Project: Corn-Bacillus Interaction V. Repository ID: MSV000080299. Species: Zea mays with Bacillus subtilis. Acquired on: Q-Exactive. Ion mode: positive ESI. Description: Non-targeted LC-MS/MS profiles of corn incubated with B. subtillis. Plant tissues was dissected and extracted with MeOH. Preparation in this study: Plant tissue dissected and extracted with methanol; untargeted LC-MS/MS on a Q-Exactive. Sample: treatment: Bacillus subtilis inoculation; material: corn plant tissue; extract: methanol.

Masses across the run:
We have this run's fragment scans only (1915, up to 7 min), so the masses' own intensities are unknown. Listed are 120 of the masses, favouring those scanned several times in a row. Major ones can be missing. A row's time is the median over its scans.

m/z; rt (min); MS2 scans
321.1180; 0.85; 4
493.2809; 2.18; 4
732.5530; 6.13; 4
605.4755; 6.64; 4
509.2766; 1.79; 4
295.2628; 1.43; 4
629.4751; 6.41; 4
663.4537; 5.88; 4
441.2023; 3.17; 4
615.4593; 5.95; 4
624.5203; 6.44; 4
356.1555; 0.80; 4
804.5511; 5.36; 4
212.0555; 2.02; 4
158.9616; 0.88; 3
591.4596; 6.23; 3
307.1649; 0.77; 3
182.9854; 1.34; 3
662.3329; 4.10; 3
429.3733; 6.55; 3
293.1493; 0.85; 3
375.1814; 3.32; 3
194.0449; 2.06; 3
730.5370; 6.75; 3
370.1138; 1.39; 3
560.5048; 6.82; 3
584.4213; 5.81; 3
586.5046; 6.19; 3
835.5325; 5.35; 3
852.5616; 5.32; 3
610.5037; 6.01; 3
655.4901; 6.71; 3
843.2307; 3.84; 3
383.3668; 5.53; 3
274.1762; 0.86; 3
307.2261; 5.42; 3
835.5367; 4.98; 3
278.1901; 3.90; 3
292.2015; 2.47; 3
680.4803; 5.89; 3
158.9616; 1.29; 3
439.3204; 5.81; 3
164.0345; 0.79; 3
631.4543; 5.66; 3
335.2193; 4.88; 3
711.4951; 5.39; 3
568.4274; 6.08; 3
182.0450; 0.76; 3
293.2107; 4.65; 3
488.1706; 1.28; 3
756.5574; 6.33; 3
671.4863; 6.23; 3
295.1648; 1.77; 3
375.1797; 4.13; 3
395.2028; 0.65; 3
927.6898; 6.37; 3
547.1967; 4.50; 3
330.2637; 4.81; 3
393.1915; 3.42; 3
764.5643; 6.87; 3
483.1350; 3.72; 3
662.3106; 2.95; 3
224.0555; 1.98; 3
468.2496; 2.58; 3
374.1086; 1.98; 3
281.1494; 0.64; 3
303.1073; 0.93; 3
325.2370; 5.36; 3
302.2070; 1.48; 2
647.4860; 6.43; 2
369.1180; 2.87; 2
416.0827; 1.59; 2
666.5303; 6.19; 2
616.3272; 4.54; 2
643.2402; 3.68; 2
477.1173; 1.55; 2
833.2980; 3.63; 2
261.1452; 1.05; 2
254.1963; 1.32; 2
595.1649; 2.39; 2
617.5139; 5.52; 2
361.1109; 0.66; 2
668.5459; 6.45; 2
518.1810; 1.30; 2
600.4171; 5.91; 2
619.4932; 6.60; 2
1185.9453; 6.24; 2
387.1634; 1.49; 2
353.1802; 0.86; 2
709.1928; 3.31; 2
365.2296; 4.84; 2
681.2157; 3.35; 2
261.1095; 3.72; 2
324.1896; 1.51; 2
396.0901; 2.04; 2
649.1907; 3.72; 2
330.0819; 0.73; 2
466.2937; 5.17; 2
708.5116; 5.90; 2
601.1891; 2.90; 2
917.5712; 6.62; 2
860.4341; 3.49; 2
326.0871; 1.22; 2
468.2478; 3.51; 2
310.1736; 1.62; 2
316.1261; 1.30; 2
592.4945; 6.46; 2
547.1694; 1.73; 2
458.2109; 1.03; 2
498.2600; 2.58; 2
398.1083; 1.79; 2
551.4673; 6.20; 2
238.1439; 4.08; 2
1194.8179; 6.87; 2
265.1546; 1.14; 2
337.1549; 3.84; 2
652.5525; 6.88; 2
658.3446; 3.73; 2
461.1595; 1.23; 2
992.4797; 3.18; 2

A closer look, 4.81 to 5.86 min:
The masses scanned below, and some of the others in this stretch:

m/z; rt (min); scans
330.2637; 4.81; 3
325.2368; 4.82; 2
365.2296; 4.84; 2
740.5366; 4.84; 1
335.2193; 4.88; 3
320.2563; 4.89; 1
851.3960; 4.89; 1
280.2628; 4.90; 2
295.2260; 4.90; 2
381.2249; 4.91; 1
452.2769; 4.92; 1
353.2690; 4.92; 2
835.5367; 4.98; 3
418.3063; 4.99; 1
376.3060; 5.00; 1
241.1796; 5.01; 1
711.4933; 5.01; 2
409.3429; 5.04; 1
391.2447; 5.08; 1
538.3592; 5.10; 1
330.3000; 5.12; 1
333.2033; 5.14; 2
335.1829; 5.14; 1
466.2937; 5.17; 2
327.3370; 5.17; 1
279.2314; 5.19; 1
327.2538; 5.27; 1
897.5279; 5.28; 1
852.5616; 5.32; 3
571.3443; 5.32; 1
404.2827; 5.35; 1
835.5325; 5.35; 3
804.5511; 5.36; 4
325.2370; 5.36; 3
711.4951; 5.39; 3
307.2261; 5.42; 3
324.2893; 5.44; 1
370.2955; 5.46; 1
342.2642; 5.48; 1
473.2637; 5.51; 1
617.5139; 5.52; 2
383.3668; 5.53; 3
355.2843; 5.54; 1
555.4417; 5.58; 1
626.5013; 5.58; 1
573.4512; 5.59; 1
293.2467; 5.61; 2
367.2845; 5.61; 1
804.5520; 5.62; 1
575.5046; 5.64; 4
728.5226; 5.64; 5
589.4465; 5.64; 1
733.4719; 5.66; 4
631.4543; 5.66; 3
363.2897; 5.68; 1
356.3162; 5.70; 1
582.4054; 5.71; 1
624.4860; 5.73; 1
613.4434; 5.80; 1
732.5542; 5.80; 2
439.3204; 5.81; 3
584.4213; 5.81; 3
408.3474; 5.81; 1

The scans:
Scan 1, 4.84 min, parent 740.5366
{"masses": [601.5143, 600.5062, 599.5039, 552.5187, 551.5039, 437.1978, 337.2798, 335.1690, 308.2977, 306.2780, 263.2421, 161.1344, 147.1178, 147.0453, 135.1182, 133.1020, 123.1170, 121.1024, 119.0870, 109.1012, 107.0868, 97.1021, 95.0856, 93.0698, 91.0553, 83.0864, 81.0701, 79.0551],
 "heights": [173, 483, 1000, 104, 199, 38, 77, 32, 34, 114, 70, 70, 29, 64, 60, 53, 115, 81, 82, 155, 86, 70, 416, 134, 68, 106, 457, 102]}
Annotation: Fragments with one fitting formula: 133.1020 C10H13+, 123.1170 C9H15+, 109.1012 C8H13+, 97.1021 C7H13+, 95.0856 C7H11+, 93.0698 C7H9+, 91.0553 C7H7+, 83.0864 C6H11+, 81.0701 C6H9+, 79.0551 C6H7+.

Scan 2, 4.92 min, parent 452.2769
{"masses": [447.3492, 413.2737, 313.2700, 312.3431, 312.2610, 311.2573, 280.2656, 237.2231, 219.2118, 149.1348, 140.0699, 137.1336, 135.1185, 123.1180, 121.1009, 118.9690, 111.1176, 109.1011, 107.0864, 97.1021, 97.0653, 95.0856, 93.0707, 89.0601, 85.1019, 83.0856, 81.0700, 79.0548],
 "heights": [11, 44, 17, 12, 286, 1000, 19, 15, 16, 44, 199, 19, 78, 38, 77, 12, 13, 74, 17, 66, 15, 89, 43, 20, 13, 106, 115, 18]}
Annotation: lysophosphatidylethanolamine; LPE 16:1; C21H42NO7P; [M+H]+.
Peaks: 81.0700: C6H9+; 83.0856: C6H11+; 93.0707: C7H9+; 95.0856: C7H11+; 97.1021: C7H13+; 109.1011: C8H13+; 121.1009: C9H13+; 140.0699: C7H10NO2+; 311.2573: C19H35O3+ loss of C2H8NO4P

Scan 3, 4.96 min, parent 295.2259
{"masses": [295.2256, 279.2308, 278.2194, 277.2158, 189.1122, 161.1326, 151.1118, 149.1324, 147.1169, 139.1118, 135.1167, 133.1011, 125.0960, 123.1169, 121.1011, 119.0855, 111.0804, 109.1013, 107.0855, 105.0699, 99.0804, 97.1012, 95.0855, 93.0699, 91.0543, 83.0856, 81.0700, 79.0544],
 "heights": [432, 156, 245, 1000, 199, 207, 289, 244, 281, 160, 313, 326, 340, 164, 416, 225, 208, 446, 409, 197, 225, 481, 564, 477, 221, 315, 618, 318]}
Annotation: The ion is C18H31O3+. (p = 1.00).
Peaks: 79.0544: C6H7+; 81.0700: C6H9+; 83.0856: C6H11+; 91.0543: C7H7+; 93.0699: C7H9+; 95.0855: C7H11+; 97.1012: C7H13+ loss of C11H18O3; 99.0804: C6H11O+ loss of C12H20O2; 105.0699: C8H9+ loss of C10H22O3; 107.0855: C8H11+ loss of C10H20O3; 109.1013: C8H13+ loss of C10H18O3; 111.0804: C7H11O+ loss of C11H20O2; 119.0855: C9H11+ loss of C9H20O3; 121.1011: C9H13+ loss of C9H18O3; 123.1169: C9H15+ loss of C9H16O3; 125.0960: C8H13O+ loss of C10H18O2; 133.1011: C10H13+ loss of C8H18O3; 135.1167: C10H15+ loss of C8H16O3; 139.1118: C9H15O+ loss of C9H16O2; 147.1169: C11H15+ loss of C7H16O3; 149.1324: C11H17+ loss of C7H14O3; 151.1118: C10H15O+ loss of C8H16O2; 161.1326: C12H17+ loss of C6H14O3; 277.2158: C18H29O2+ loss of H2O; 295.2256: C18H31O3+ precursor

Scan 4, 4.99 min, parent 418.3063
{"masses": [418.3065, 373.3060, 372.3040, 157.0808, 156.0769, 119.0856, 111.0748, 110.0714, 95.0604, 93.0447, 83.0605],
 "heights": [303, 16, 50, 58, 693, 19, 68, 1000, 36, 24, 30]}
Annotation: Ion C24H40N3O3+, likely [M+H]+ of C24H39N3O3; structure open. (p = 0.99).
Peaks: 110.0714: C5H8N3+; 156.0769: C6H10N3O2+; 418.3065: C24H40N3O3+ precursor

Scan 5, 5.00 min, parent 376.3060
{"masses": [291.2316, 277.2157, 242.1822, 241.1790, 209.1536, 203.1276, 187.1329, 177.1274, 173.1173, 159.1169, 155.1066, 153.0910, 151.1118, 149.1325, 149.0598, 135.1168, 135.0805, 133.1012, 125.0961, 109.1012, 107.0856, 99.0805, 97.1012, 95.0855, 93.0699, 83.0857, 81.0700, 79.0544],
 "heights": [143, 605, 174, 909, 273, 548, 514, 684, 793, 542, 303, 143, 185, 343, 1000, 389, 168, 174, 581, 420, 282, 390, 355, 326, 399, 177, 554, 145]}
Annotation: Ion C20H42NO5+, likely [M+NH4]+ of C20H38O5; structure open. (p = 0.96).
Peaks: 79.0544: C6H7+; 81.0700: C6H9+; 83.0857: C6H11+; 93.0699: C7H9+; 95.0855: C7H11+; 97.1012: C7H13+; 99.0805: C6H11O+; 107.0856: C8H11+; 109.1012: C8H13+; 125.0961: C8H13O+; 133.1012: C10H13+; 135.0805: C9H11O+; 135.1168: C10H15+; 149.0598: C9H9O2+; 149.1325: C11H17+; 151.1118: C10H15O+; 153.0910: C9H13O2+; 155.1066: C9H15O2+; 159.1169: C12H15+; 173.1173: C9H17O3+; 177.1274: C12H17O+; 187.1329: C10H19O3+ loss of C10H23NO2; 203.1276: C10H19O4+ loss of C10H23NO; 277.2157: C18H29O2+; 291.2316: C19H31O2+

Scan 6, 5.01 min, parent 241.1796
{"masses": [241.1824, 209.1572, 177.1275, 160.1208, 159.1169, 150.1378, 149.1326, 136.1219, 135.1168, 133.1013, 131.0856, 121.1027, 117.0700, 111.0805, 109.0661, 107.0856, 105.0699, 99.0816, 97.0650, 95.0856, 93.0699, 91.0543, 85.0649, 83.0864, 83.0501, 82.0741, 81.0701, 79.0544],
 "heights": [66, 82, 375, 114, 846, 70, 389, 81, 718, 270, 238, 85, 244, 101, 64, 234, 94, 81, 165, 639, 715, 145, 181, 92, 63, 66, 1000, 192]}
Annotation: The ion is C14H25O3+. (p = 0.98).
Peaks: 79.0544: C6H7+ loss of C8H18O3; 81.0701: C6H9+ loss of C8H16O3; 83.0501: C5H7O+ loss of C9H18O2; 83.0864: C6H11+ loss of C8H14O3; 85.0649: C5H9O+ loss of C9H16O2; 91.0543: C7H7+; 93.0699: C7H9+ loss of C7H16O3; 95.0856: C7H11+ loss of C7H14O3; 97.0650: C6H9O+ loss of C8H16O2; 99.0816: C6H11O+ loss of C8H14O2; 105.0699: C8H9+; 107.0856: C8H11+ loss of C6H14O3; 111.0805: C7H11O+ loss of C7H14O2; 117.0700: C9H9+; 131.0856: C10H11+; 135.1168: C10H15+ loss of C4H10O3; 149.1326: C11H17+ loss of C3H8O3; 159.1169: C12H15+; 177.1275: C12H17O+; 241.1824: C14H25O3+ precursor

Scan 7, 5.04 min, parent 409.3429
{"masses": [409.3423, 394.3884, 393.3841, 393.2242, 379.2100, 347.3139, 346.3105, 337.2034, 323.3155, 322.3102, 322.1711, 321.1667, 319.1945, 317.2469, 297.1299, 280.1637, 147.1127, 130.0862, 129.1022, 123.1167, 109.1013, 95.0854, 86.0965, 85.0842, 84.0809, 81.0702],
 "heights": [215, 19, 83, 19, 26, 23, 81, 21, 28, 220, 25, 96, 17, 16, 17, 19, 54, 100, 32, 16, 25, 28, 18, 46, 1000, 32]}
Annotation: C24H44N2O3, [M+H]+: FA 18:2 amide of lysine or an isomer (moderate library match). The chain is known only by its carbons and double bonds.
Peaks: 81.0702: C6H9+; 84.0809: C5H10N+; 95.0854: C7H11+; 109.1013: C8H13+; 123.1167: C9H15+; 129.1022: C6H13N2O+; 130.0862: C6H12NO2+; 147.1127: C6H15N2O2+; 346.3105: C23H40NO+ loss of CH5NO2; 409.3423: C24H45N2O3+ precursor

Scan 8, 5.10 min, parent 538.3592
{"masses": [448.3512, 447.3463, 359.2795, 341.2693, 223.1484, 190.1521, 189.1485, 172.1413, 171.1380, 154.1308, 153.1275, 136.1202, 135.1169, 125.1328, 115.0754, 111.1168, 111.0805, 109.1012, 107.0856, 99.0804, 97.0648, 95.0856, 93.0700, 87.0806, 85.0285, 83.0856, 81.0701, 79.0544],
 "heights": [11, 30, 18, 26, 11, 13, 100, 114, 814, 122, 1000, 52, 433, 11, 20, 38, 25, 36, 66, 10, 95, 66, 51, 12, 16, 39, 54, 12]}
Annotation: Ion C26H52NO10+, likely [M+NH4]+ of C26H48O10; structure open. (p = 0.99). Likely class: Fatty Acyls.
Peaks: 81.0701: C6H9+; 93.0700: C7H9+; 95.0856: C7H11+; 97.0648: C6H9O+; 107.0856: C8H11+; 135.1169: C10H15+; 153.1275: C10H17O+; 171.1380: C10H19O2+; 189.1485: C10H21O3+

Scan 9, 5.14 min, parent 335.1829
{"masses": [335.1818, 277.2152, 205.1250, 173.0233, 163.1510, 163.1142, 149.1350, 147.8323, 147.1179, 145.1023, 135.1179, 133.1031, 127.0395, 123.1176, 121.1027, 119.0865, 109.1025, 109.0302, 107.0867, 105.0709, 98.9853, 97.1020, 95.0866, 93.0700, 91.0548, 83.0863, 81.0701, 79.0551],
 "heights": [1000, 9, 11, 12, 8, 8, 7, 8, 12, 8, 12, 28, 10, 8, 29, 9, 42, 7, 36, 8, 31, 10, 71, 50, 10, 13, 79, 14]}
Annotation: Ion formula probably C17H28NaO5+. (p = 0.59).
Peaks: 79.0551: C6H7+; 81.0701: C6H9+; 83.0863: C6H11+; 91.0548: C7H7+; 93.0700: C7H9+; 95.0866: C7H11+; 97.1020: C7H13+; 105.0709: C8H9+; 107.0867: C8H11+; 119.0865: C9H11+; 123.1176: C9H15+; 127.0395: C6H7O3+; 135.1179: C10H15+; 145.1023: C11H13+; 147.1179: C11H15+ loss of C6H13NaO5; 335.1818: C17H28NaO5+ precursor

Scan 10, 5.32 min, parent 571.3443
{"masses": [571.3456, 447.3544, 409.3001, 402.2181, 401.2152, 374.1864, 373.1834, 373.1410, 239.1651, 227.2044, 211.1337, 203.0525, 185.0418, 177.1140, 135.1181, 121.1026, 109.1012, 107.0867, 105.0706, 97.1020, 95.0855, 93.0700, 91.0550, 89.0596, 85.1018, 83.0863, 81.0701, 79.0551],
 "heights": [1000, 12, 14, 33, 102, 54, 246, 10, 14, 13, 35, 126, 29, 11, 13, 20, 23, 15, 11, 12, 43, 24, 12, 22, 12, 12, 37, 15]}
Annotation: Ion C28H52NaO10+, likely [M+Na]+ of C28H52O10; structure open. (p = 0.94).
Peaks: 79.0551: C6H7+; 81.0701: C6H9+; 83.0863: C6H11+; 85.1018: C6H13+; 89.0596: C4H9O2+; 91.0550: C7H7+; 93.0700: C7H9+; 95.0855: C7H11+; 97.1020: C7H13+; 105.0706: C8H9+; 107.0867: C8H11+; 109.1012: C8H13+; 185.0418: C6H10NaO5+; 203.0525: C6H12NaO6+; 211.1337: C12H19O3+; 239.1651: C14H23O3+; 571.3456: C28H52NaO10+ precursor
Ranked candidates for C28H52O10 [M+Na]+: CCCCCCCCCC(CC(=O)O)OC(=O)CC(CCCCCCC)OC1OC(CO)C(O)C(O)C1O (in silico) (0.13); CCCCCCCCCC(CC(=O)OC(CCCCCCC)CC(=O)O)OC1OC(CO)C(O)C(O)C1O (in silico) (0.06); none of these (0.81)

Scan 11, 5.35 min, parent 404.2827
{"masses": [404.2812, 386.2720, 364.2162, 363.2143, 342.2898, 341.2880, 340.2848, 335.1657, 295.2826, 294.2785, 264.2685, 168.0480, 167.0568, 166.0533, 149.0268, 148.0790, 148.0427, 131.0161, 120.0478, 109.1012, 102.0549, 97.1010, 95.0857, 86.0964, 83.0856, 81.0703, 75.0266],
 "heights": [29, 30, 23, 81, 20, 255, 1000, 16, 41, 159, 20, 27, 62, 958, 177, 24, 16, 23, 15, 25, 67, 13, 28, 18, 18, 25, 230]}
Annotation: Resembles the [M+H]+ spectrum of Met-C16:0 (CCCCCCCCCCCCCCCC(=O)NC(CCSC)C(=O)O, m/z 388.2880); the precursor differs by +O. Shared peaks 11, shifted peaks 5. Ion C21H42NO4S+, neutral C21H41NO4S. The scaffold is a hypothesis.
Peaks: 81.0703: C6H9+; 83.0856: C6H11+; 95.0857: C7H11+; 97.1010: C7H13+; 102.0549: C4H8NO2+; 109.1012: C8H13+; 120.0478: C4H10NOS+; 149.0268: C5H9O3S+; 166.0533: C5H12NO3S+; 168.0480: C8H10NOS+; 264.2685: C18H34N+ loss of C3H8O4S; 294.2785: C19H36NO+ loss of C2H6O3S; 340.2848: C20H38NO3+ loss of CH4OS; 404.2812: C21H42NO4S+ precursor

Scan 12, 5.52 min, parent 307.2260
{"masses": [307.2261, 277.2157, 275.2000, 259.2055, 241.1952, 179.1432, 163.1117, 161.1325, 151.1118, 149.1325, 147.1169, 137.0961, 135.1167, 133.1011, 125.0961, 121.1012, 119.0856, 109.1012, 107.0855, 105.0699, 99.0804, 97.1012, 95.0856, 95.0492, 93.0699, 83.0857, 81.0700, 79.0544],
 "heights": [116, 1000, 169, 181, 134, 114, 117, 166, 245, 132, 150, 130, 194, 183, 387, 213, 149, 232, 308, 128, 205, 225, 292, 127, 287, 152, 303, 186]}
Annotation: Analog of FA 18:3;O; mass difference +12.0000, +C. (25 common, 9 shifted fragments) So [M+H]+ of C19H30O3. The scaffold is a hypothesis.
Peaks: 79.0544: C6H7+; 81.0700: C6H9+; 83.0857: C6H11+; 93.0699: C7H9+; 95.0492: C6H7O+; 95.0856: C7H11+; 97.1012: C7H13+; 99.0804: C6H11O+; 105.0699: C8H9+; 107.0855: C8H11+; 109.1012: C8H13+ loss of C11H18O3; 119.0856: C9H11+ loss of C10H20O3; 121.1012: C9H13+ loss of C10H18O3; 125.0961: C8H13O+ loss of C11H18O2; 133.1011: C10H13+ loss of C9H18O3; 135.1167: C10H15+ loss of C9H16O3; 137.0961: C9H13O+ loss of C10H18O2; 147.1169: C11H15+ loss of C8H16O3; 149.1325: C11H17+ loss of C8H14O3; 151.1118: C10H15O+ loss of C9H16O2; 161.1325: C12H17+ loss of C7H14O3; 163.1117: C11H15O+ loss of C8H16O2; 179.1432: C12H19O+ loss of C7H12O2; 277.2157: C18H29O2+ loss of CH2O; 307.2261: C19H31O3+ precursor

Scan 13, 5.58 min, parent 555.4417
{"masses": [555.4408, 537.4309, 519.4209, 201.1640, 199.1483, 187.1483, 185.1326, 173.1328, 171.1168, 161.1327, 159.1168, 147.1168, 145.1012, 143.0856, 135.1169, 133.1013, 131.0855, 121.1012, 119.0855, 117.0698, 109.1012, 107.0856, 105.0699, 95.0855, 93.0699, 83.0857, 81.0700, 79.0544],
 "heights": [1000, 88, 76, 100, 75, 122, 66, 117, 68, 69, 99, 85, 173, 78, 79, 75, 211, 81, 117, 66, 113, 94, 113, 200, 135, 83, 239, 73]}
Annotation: The ion is C36H59O4+. (p = 0.95).
Peaks: 79.0544: C6H7+; 81.0700: C6H9+; 83.0857: C6H11+; 93.0699: C7H9+; 95.0855: C7H11+; 105.0699: C8H9+; 107.0856: C8H11+; 109.1012: C8H13+; 117.0698: C9H9+; 119.0855: C9H11+; 121.1012: C9H13+; 131.0855: C10H11+; 133.1013: C10H13+; 135.1169: C10H15+; 143.0856: C11H11+; 145.1012: C11H13+; 147.1168: C11H15+; 159.1168: C12H15+; 161.1327: C12H17+; 171.1168: C13H15+; 173.1328: C13H17+; 185.1326: C14H17+; 187.1483: C14H19+; 199.1483: C15H19+; 201.1640: C15H21+; 519.4209: C36H55O2+ loss of 2 H2O; 537.4309: C36H57O3+ loss of H2O; 555.4408: C36H59O4+ precursor

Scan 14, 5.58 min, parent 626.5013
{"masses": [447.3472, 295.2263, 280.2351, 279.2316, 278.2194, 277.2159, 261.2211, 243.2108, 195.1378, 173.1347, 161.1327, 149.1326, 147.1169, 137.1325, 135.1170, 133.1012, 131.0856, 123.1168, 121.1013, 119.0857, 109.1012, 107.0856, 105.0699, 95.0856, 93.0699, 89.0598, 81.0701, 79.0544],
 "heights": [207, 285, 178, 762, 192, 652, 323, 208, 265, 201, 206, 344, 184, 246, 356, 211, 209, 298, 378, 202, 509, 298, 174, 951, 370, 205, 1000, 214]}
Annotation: Ion C36H68NO7+, likely [M+NH4]+ of C36H64O7; structure open. (p = 0.93).
Peaks: 79.0544: C6H7+; 81.0701: C6H9+; 93.0699: C7H9+; 95.0856: C7H11+; 105.0699: C8H9+; 107.0856: C8H11+; 109.1012: C8H13+; 119.0857: C9H11+; 121.1013: C9H13+; 123.1168: C9H15+; 131.0856: C10H11+; 133.1012: C10H13+; 135.1170: C10H15+; 137.1325: C10H17+; 147.1169: C11H15+; 149.1326: C11H17+; 161.1327: C12H17+; 195.1378: C12H19O2+; 243.2108: C18H27+; 261.2211: C18H29O+; 277.2159: C18H29O2+; 279.2316: C18H31O2+; 295.2263: C18H31O3+

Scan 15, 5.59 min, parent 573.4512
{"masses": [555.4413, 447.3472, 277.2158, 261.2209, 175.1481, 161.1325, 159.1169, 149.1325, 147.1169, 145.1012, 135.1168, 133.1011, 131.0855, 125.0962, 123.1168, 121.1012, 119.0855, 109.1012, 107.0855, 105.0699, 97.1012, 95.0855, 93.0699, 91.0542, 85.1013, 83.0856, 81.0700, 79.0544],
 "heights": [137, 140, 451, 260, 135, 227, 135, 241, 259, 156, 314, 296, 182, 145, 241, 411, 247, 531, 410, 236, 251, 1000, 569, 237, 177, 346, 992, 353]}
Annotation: Elutes with scan 14, and the two masses fit one molecule, C36H64O7, as [M+NH4]+ there and [M+H-2H2O]+ here. The ion is then C36H61O5+.
Peaks: 81.0700: C6H9+; 83.0856: C6H11+; 91.0542: C7H7+; 93.0699: C7H9+; 95.0855: C7H11+; 97.1012: C7H13+; 105.0699: C8H9+; 107.0855: C8H11+; 109.1012: C8H13+; 119.0855: C9H11+; 121.1012: C9H13+; 123.1168: C9H15+; 125.0962: C8H13O+; 133.1011: C10H13+; 135.1168: C10H15+; 145.1012: C11H13+; 147.1169: C11H15+; 149.1325: C11H17+; 159.1169: C12H15+; 161.1325: C12H17+; 175.1481: C13H19+; 261.2209: C18H29O+; 277.2158: C18H29O2+; 555.4413: C36H59O4+ loss of H2O

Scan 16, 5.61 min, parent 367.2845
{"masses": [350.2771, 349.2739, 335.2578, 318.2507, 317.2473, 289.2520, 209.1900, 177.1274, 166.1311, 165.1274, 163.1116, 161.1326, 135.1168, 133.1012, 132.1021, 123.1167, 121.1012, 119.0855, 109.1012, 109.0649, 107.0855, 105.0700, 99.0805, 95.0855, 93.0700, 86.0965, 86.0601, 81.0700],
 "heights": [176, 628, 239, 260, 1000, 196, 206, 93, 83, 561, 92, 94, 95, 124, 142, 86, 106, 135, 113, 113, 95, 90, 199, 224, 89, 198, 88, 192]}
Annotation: Formula only (level 4): ion C22H39O4+; adduct uncertain.
Peaks: 81.0700: C6H9+; 93.0700: C7H9+; 95.0855: C7H11+; 99.0805: C6H11O+; 105.0700: C8H9+; 107.0855: C8H11+; 109.0649: C7H9O+; 109.1012: C8H13+; 119.0855: C9H11+; 121.1012: C9H13+; 123.1167: C9H15+; 133.1012: C10H13+; 135.1168: C10H15+; 161.1326: C12H17+; 163.1116: C11H15O+; 165.1274: C11H17O+; 177.1274: C12H17O+ loss of C10H22O3; 209.1900: C14H25O+ loss of C8H14O3; 289.2520: C20H33O+ loss of C2H6O3; 317.2473: C21H33O2+; 335.2578: C21H35O3+ loss of CH4O; 349.2739: C22H37O3+ loss of H2O

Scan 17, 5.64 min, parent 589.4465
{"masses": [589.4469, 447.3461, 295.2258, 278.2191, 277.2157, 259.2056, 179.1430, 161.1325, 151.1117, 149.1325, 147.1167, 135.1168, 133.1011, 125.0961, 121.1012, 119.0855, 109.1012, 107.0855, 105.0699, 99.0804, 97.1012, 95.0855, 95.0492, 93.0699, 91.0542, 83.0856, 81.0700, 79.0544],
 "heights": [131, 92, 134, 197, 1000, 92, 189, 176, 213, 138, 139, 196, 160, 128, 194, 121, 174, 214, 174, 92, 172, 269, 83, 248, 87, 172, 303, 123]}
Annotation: The ion is C36H61O6+. (p = 0.99).
Peaks: 79.0544: C6H7+; 81.0700: C6H9+; 83.0856: C6H11+; 91.0542: C7H7+; 93.0699: C7H9+; 95.0492: C6H7O+; 95.0855: C7H11+; 97.1012: C7H13+; 99.0804: C6H11O+; 105.0699: C8H9+; 107.0855: C8H11+; 109.1012: C8H13+; 119.0855: C9H11+; 121.1012: C9H13+; 125.0961: C8H13O+; 133.1011: C10H13+; 135.1168: C10H15+; 147.1167: C11H15+; 149.1325: C11H17+; 151.1117: C10H15O+; 161.1325: C12H17+; 179.1430: C12H19O+; 259.2056: C18H27O+; 277.2157: C18H29O2+; 295.2258: C18H31O3+; 447.3461: C28H47O4+ loss of C8H14O2; 589.4469: C36H61O6+ precursor

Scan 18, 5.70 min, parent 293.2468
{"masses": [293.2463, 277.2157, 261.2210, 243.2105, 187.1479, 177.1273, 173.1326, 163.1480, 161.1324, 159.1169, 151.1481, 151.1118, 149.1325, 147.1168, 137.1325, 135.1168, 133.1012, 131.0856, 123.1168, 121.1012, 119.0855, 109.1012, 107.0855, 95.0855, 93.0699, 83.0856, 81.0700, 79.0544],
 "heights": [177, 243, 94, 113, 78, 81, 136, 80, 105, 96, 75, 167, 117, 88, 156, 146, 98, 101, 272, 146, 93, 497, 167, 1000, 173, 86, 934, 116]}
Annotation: A weak lead: FA 18:3 methyl ester, C19H32O2, [M+H]+. (p = 0.54).
Peaks: 79.0544: C6H7+; 81.0700: C6H9+; 83.0856: C6H11+; 93.0699: C7H9+; 95.0855: C7H11+ loss of C12H22O2; 107.0855: C8H11+ loss of C11H22O2; 109.1012: C8H13+ loss of C11H20O2; 119.0855: C9H11+ loss of C10H22O2; 121.1012: C9H13+ loss of C10H20O2; 123.1168: C9H15+ loss of C10H18O2; 131.0856: C10H11+; 133.1012: C10H13+ loss of C9H20O2; 135.1168: C10H15+ loss of C9H18O2; 137.1325: C10H17+ loss of C9H16O2; 147.1168: C11H15+ loss of C8H18O2; 149.1325: C11H17+ loss of C8H16O2; 151.1118: C10H15O+ loss of C9H18O; 151.1481: C11H19+ loss of C8H14O2; 159.1169: C12H15+; 161.1324: C12H17+ loss of C7H16O2; 163.1480: C12H19+ loss of C7H14O2; 177.1273: C12H17O+ loss of C7H16O; 243.2105: C18H27+; 261.2210: C18H29O+ loss of CH4O; 277.2157: C18H29O2+ loss of CH4; 293.2463: C19H33O2+ precursor

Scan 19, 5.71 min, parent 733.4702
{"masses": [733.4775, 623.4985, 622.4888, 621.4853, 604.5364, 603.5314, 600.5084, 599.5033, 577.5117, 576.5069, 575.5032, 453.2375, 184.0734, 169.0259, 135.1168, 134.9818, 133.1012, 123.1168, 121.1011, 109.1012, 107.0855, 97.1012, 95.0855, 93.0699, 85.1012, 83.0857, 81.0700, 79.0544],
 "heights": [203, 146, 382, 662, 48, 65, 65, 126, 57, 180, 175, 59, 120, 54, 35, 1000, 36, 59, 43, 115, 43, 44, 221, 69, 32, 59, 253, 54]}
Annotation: Fragments with one fitting formula: 123.1168 C9H15+, 109.1012 C8H13+, 95.0855 C7H11+, 93.0699 C7H9+, 83.0857 C6H11+, 81.0700 C6H9+, 79.0544 C6H7+.

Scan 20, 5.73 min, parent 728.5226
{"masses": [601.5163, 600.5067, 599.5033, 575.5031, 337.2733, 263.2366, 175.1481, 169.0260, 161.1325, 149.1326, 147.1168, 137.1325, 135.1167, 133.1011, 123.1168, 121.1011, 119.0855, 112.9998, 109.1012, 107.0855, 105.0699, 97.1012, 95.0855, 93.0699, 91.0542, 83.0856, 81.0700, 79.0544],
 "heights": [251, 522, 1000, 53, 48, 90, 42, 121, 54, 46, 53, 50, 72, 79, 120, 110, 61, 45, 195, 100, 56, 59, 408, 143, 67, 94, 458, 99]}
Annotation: Likely CCCCCC=CCC=CCCCCCCCC(=O)OCC(COP(=O)(O)OC)OC(=O)CCCCCCCC=CCC=CCCCCC or a close isomer (C40H71O8P, [M+NH4]+). (p = 0.72).
Peaks: 79.0544: C6H7+; 81.0700: C6H9+; 83.0856: C6H11+; 91.0542: C7H7+; 93.0699: C7H9+; 95.0855: C7H11+; 97.1012: C7H13+; 105.0699: C8H9+; 107.0855: C8H11+; 109.1012: C8H13+; 112.9998: CH6O4P+; 119.0855: C9H11+; 121.1011: C9H13+; 123.1168: C9H15+; 133.1011: C10H13+; 135.1167: C10H15+; 137.1325: C10H17+; 147.1168: C11H15+; 149.1326: C11H17+; 161.1325: C12H17+; 169.0260: C4H10O5P+; 175.1481: C13H19+; 263.2366: C18H31O+; 337.2733: C21H37O3+; 575.5031: C37H67O4+ loss of C3H8NO4P; 599.5033: C39H67O4+; 601.5163: C39H69O4+ loss of CH6NO4P

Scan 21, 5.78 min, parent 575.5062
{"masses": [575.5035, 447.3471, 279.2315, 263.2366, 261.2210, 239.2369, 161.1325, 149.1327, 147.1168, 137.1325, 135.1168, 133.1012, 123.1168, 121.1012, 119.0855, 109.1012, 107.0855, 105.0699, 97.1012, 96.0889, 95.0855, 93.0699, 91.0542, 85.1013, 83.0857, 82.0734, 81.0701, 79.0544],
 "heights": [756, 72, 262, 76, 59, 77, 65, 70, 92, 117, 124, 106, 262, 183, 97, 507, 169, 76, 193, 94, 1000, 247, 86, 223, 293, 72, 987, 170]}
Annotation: Ion C37H67O4+, likely [M+H-H2O]+ of C37H68O5; structure open. (p = 0.92). Likely class: Glycerolipids.
Peaks: 79.0544: C6H7+; 81.0701: C6H9+; 83.0857: C6H11+; 85.1013: C6H13+; 91.0542: C7H7+; 93.0699: C7H9+; 95.0855: C7H11+; 97.1012: C7H13+; 105.0699: C8H9+; 107.0855: C8H11+; 109.1012: C8H13+; 119.0855: C9H11+; 121.1012: C9H13+; 123.1168: C9H15+; 133.1012: C10H13+; 135.1168: C10H15+; 137.1325: C10H17+; 147.1168: C11H15+; 149.1327: C11H17+; 161.1325: C12H17+; 239.2369: C16H31O+; 261.2210: C18H29O+; 263.2366: C18H31O+; 279.2315: C18H31O2+; 447.3471: C28H47O4+ loss of C9H20; 575.5035: C37H67O4+ precursor

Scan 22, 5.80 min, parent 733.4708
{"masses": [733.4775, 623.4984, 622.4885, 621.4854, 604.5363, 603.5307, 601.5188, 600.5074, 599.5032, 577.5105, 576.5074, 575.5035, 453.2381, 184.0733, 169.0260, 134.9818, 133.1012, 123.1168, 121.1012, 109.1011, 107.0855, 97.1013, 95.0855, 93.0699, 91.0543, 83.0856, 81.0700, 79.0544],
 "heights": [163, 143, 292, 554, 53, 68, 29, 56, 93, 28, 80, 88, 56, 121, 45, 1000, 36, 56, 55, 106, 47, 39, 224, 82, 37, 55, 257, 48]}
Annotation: Fragments with one fitting formula: 123.1168 C9H15+, 121.1012 C9H13+, 109.1011 C8H13+, 95.0855 C7H11+, 93.0699 C7H9+, 83.0856 C6H11+, 81.0700 C6H9+.

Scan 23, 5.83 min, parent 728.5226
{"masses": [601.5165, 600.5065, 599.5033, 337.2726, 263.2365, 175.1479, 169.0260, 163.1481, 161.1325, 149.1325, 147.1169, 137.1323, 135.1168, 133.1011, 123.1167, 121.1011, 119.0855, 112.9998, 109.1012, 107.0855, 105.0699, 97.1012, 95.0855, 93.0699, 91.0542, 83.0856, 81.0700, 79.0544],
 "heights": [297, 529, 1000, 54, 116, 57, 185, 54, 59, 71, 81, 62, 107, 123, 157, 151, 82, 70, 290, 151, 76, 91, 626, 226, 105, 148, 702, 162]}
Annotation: Ion formula probably C40H75NO8P+. (p = 0.85).
Peaks: 79.0544: C6H7+; 81.0700: C6H9+; 83.0856: C6H11+; 91.0542: C7H7+; 93.0699: C7H9+; 95.0855: C7H11+; 97.1012: C7H13+; 105.0699: C8H9+; 107.0855: C8H11+; 109.1012: C8H13+; 112.9998: CH6O4P+; 119.0855: C9H11+; 121.1011: C9H13+; 123.1167: C9H15+; 133.1011: C10H13+; 135.1168: C10H15+; 137.1323: C10H17+; 147.1169: C11H15+; 149.1325: C11H17+; 161.1325: C12H17+; 163.1481: C12H19+; 169.0260: C4H10O5P+; 175.1479: C13H19+; 263.2365: C18H31O+; 337.2726: C21H37O3+; 599.5033: C39H67O4+; 601.5165: C39H69O4+ loss of CH6NO4P

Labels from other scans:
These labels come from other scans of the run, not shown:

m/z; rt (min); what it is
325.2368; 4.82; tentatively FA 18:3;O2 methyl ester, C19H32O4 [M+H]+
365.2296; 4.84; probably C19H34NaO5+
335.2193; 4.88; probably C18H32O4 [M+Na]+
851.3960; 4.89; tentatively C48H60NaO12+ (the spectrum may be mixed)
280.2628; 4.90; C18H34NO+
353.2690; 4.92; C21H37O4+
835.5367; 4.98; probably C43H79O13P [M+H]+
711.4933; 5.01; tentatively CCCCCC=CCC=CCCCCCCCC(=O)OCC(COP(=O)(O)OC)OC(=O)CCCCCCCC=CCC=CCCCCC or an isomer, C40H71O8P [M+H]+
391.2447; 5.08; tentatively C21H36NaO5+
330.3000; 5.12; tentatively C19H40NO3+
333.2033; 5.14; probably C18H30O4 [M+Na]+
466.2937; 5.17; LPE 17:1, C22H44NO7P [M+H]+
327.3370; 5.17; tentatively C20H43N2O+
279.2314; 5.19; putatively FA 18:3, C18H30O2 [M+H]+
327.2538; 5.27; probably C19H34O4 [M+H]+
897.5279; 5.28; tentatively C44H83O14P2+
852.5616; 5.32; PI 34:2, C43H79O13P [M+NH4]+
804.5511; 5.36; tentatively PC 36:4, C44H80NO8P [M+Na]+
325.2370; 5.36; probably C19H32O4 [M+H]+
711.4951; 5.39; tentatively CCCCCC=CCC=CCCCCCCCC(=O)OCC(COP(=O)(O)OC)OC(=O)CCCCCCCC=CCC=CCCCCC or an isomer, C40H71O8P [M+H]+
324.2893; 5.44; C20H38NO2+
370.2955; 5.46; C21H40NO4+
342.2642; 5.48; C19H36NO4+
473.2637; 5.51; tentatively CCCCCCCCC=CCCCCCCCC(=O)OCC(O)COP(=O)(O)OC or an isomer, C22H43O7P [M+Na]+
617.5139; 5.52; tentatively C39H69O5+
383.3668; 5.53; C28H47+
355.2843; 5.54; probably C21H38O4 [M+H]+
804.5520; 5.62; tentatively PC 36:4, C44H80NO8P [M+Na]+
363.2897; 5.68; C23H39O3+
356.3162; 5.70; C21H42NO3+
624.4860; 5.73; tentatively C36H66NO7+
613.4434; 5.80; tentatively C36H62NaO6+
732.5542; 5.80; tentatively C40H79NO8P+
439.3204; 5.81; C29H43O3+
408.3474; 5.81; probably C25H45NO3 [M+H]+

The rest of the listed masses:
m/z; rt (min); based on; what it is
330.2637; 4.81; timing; probably [M+NH4]+ of the molecule that gives 335.2193 (C18H32O4)
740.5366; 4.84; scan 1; unassigned
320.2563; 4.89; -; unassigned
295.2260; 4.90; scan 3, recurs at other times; C18H31O3+ (perhaps background, or a peak's tail)
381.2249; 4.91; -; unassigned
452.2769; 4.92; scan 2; LPE 16:1, C21H42NO7P [M+H]+
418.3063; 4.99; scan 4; probably C24H39N3O3 [M+H]+
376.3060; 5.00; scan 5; probably C20H38O5 [M+NH4]+
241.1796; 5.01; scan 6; C14H25O3+
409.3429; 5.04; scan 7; tentatively FA 18:2 amide of lysine or an isomer, C24H44N2O3 [M+H]+
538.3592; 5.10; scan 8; probably C26H48O10 [M+NH4]+
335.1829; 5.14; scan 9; tentatively C17H28NaO5+
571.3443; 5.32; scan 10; probably C28H52O10 [M+Na]+
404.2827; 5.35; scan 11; probably C21H41NO4S [M+H]+
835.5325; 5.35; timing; probably [M+H]+ of the molecule that gives 852.5616 (PI 34:2)
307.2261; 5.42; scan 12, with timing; probably [M+H-H2O]+ of the molecule that gives 325.2370 (C19H32O4)
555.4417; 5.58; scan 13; C36H59O4+
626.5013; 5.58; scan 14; probably C36H64O7 [M+NH4]+
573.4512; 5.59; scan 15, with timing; probably [M+H-2H2O]+ of the molecule that gives 626.5013 (C36H64O7)
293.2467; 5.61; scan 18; tentatively FA 18:3 methyl ester, C19H32O2 [M+H]+
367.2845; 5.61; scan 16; C22H39O4+
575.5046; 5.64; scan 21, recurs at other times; probably C37H68O5 [M+H-H2O]+ (perhaps background, or a peak's tail)
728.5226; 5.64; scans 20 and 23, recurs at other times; likely CCCCCC=CCC=CCCCCCCCC(=O)OCC(COP(=O)(O)OC)OC(=O)CCCCCCCC=CCC=CCCCCC or an isomer, C40H71O8P [M+NH4]+ (perhaps background, or a peak's tail)
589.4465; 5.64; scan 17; C36H61O6+
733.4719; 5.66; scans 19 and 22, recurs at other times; unassigned (perhaps background, or a peak's tail)
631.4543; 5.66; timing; probably [M+Na]+ of the molecule that gives 626.5013 (C36H64O7)
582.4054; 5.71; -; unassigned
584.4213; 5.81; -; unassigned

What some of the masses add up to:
- At 4.88 min, 2 masses probably come from one molecule, C18H32O4: 335.2193 [M+Na]+ and 330.2637 [M+NH4]+.
- At 5.32 min, 2 masses probably come from one molecule, PI 34:2 (C43H79O13P): 852.5616 [M+NH4]+ and 835.5325 [M+H]+.
- At 5.36 min, 2 masses probably come from one molecule, C19H32O4: 325.2370 [M+H]+ and 307.2261 [M+H-H2O]+.
- At 5.58 min, 3 masses probably come from one molecule, C36H64O7: 626.5013 [M+NH4]+, 631.4543 [M+Na]+ and 573.4512 [M+H-2H2O]+.